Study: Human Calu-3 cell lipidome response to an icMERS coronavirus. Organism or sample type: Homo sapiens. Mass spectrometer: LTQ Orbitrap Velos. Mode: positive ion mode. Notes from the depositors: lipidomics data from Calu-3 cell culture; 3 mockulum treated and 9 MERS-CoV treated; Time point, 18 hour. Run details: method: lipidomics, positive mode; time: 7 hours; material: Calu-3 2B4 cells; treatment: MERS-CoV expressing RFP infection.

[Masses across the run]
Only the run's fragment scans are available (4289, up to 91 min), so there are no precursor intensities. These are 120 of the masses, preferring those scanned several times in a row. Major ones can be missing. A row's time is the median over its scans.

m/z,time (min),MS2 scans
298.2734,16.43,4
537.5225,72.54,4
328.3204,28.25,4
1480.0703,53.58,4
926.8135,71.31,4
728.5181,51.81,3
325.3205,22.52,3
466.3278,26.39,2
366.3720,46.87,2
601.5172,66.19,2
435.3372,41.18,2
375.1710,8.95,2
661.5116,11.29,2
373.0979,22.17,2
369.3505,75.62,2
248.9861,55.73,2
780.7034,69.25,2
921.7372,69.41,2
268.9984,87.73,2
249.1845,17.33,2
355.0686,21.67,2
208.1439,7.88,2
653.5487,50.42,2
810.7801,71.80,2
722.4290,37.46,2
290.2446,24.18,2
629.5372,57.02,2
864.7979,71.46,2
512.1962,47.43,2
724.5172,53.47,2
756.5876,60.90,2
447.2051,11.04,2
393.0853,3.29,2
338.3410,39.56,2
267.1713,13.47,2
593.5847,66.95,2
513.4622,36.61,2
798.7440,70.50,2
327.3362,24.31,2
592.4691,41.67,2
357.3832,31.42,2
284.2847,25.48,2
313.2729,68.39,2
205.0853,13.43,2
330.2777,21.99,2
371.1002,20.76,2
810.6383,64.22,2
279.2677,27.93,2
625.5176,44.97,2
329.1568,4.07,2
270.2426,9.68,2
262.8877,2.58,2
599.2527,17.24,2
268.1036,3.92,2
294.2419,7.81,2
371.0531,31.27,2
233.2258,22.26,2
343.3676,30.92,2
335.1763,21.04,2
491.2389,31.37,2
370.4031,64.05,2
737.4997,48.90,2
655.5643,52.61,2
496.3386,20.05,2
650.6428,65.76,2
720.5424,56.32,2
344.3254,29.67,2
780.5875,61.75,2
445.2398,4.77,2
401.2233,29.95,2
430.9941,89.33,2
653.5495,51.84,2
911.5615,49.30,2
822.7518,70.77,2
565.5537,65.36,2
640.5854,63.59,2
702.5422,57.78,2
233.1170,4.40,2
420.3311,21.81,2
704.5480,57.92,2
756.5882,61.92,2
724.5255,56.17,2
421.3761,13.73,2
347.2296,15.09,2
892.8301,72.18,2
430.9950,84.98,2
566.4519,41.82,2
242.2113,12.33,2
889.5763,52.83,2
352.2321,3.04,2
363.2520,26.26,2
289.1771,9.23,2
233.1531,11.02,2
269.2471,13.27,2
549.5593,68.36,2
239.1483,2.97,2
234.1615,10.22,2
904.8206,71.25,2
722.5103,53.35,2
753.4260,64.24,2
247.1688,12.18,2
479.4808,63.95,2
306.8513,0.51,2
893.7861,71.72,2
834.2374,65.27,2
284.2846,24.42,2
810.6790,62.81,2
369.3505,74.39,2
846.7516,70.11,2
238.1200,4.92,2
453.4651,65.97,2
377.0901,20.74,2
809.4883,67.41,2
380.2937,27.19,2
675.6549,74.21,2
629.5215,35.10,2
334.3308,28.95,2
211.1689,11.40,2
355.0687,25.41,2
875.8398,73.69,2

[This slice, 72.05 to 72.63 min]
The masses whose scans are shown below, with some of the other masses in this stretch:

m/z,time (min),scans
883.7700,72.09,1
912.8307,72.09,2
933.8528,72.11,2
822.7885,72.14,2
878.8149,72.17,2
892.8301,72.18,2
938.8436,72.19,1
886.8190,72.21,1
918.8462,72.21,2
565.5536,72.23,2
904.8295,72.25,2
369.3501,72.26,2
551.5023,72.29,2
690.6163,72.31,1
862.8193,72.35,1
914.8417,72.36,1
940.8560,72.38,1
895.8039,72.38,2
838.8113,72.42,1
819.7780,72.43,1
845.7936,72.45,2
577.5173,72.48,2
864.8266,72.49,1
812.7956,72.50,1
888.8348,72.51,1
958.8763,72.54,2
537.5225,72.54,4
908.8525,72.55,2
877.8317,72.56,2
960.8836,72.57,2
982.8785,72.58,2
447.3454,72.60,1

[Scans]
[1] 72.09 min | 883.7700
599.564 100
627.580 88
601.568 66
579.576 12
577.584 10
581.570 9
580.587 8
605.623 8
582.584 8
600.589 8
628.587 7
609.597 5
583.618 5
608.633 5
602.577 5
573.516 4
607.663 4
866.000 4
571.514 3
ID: Composition C55H104NaO6+; not identified further. This scan alone may not settle the call.

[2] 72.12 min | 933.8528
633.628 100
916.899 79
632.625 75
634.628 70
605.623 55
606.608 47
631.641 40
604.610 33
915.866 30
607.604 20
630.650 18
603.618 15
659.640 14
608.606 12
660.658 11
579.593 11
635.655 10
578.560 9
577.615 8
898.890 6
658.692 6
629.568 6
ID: Best ion formula, uncertain: C58H113N2O6+. This scan alone may not settle the call.

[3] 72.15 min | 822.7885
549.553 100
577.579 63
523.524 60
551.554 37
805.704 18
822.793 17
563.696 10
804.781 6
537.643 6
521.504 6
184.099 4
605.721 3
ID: Best ion formula, uncertain: C52H104NO5+. This scan alone may not settle the call.

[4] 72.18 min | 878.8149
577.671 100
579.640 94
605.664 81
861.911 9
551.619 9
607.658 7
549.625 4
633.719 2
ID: Best ion formula, uncertain: C55H108NO6+. This scan alone may not settle the call.

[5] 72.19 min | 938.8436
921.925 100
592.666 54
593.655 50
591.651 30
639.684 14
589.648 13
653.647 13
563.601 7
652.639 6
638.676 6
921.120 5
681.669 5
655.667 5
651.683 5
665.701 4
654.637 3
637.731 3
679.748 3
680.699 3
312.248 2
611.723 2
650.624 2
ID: Best ion formula, uncertain: C61H110NO5+. What was isolated is the M+2 isotope of that ion.

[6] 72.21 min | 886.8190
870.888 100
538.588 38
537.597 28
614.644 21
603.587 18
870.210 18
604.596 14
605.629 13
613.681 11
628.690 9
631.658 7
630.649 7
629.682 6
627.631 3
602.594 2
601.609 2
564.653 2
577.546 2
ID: Best ion formula, uncertain: C57H108NO5+. This scan alone may not settle the call.

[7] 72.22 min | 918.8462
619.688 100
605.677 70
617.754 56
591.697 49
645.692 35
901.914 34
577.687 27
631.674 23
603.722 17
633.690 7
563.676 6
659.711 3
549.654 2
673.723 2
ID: Composition C58H112NO6+; not identified further. This scan alone may not settle the call.

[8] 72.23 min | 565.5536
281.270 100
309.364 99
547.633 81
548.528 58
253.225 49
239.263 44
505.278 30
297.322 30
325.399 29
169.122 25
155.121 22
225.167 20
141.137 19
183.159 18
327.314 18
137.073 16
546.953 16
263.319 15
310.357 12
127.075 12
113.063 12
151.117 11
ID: Mass differences fit NH3 to 548.528. Fragments with one fitting formula: 127.075 C7H11O2+.

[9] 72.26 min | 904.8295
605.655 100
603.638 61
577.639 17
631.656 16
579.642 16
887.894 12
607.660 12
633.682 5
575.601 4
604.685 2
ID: Best ion formula, uncertain: C57H110NO6+. This scan alone may not settle the call.

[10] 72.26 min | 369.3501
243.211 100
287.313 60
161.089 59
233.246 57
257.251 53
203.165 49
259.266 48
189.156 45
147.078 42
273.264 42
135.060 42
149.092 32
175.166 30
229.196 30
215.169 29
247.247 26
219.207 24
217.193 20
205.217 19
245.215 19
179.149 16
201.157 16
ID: Best ion formula, uncertain: C27H45+. Some main peaks are unassigned, so the spectrum may be mixed.

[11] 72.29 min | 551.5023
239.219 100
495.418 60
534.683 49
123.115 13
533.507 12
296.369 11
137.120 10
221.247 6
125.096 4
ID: Best ion formula, uncertain: C35H67O4+. This scan alone may not settle the call.

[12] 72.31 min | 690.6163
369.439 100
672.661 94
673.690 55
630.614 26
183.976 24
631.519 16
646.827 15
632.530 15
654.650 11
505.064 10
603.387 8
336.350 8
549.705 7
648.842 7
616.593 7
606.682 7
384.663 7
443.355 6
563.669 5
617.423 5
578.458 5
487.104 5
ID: Best ion formula, uncertain: C47H80NO2+. This scan alone may not settle the call.

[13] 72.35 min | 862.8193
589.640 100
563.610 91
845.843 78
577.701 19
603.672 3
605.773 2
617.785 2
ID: Best ion formula, uncertain: C55H108NO5+. This scan alone may not settle the call.

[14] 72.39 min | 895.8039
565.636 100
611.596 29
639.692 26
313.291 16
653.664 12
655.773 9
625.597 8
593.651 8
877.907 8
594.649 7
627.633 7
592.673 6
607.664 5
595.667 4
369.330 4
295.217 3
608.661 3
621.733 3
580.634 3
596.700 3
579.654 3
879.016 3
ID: Composition C59H107O5+; not identified further. This scan alone may not settle the call.

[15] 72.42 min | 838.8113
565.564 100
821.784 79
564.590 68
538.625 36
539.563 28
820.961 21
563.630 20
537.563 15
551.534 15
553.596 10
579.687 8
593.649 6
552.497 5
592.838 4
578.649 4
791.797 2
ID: Best ion formula, uncertain: C53H106NO5+. What was isolated is the M+2 isotope of that ion.

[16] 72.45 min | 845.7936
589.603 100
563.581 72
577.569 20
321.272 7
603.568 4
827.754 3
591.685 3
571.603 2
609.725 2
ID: Best ion formula, uncertain: C55H105O5+. This scan alone may not settle the call. Some main peaks are unassigned, so the spectrum may be mixed.

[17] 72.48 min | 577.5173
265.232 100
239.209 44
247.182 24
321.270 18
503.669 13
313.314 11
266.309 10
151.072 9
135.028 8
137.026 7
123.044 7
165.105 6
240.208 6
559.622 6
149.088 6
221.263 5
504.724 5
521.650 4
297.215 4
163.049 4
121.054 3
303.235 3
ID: Composition C37H69O4+; not identified further. This scan alone may not settle the call.

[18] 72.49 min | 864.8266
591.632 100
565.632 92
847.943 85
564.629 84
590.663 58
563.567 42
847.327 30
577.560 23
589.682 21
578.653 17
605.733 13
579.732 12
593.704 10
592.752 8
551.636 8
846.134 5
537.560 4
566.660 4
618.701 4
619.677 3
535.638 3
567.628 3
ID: Best ion formula, uncertain: C55H108NO5+. What was isolated is the M+2 isotope of that ion.

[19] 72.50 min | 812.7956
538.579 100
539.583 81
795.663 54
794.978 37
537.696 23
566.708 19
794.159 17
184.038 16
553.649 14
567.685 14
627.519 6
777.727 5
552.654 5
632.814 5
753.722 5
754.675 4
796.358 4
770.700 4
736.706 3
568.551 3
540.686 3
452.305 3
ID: Best ion formula, uncertain: C51H104NO5+. What was isolated is the M+2 isotope of that ion.

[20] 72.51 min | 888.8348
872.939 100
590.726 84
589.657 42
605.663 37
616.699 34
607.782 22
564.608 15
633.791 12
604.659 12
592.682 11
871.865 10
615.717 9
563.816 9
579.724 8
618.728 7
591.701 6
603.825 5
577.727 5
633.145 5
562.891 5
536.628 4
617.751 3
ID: Best ion formula, uncertain: C57H110NO5+. This scan alone may not settle the call.

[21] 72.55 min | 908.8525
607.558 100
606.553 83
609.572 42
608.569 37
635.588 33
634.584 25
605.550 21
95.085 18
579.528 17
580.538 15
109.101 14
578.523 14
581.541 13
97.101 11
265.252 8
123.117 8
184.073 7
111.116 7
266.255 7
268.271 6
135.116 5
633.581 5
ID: Best ion formula, uncertain: C57H112NO6+. What was isolated is the M+2 isotope of that ion.

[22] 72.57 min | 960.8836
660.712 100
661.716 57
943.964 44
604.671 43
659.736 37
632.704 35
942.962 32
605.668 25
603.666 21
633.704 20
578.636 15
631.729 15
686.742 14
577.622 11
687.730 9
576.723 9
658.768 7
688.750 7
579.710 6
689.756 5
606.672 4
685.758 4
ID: Composition C61H116NO6+; not identified further. What was isolated is the M+2 isotope of that ion.

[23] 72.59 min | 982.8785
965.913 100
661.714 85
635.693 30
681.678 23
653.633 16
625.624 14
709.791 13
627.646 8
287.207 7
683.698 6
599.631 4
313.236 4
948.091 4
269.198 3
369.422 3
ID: Best ion formula, uncertain: C63H116NO6+.

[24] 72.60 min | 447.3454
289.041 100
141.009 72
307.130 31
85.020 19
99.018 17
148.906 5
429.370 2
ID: Best ion formula, uncertain: C28H47O4+. This scan alone may not settle the call. Some main peaks are unassigned, so the spectrum may be mixed.

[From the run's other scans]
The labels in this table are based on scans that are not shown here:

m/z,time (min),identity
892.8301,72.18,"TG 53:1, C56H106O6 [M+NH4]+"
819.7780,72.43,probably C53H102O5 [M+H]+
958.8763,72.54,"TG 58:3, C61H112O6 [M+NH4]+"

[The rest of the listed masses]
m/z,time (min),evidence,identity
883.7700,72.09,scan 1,probably C55H104NaO6+
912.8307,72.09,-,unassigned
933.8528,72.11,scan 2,tentatively C58H113N2O6+
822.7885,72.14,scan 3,tentatively C52H104NO5+
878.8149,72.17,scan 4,tentatively C55H108NO6+
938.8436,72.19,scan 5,perhaps an isotope peak of C61H110NO5+
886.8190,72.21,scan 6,tentatively C57H108NO5+
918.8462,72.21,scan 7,probably C58H112NO6+
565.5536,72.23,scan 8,unassigned
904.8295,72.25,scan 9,tentatively C57H110NO6+
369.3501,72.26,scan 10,tentatively C27H45+ (the spectrum may be mixed)
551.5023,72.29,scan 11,tentatively C35H67O4+
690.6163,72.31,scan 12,tentatively C47H80NO2+
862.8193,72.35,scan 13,tentatively C55H108NO5+
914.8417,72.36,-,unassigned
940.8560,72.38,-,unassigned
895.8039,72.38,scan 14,probably C59H107O5+
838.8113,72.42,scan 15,perhaps an isotope peak of C53H106NO5+
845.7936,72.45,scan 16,tentatively C55H105O5+ (the spectrum may be mixed)
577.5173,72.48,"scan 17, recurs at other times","probably C37H69O4+ (perhaps background, or a peak's tail)"
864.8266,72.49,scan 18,perhaps an isotope peak of C55H108NO5+
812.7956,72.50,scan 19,perhaps an isotope peak of C51H104NO5+
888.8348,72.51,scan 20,tentatively C57H110NO5+
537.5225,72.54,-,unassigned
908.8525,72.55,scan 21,perhaps an isotope peak of C57H112NO6+
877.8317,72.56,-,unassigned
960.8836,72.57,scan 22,perhaps an isotope peak of C61H116NO6+
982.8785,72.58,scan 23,tentatively C63H116NO6+
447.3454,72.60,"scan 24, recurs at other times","tentatively C28H47O4+ (the spectrum may be mixed) (perhaps background, or a peak's tail)"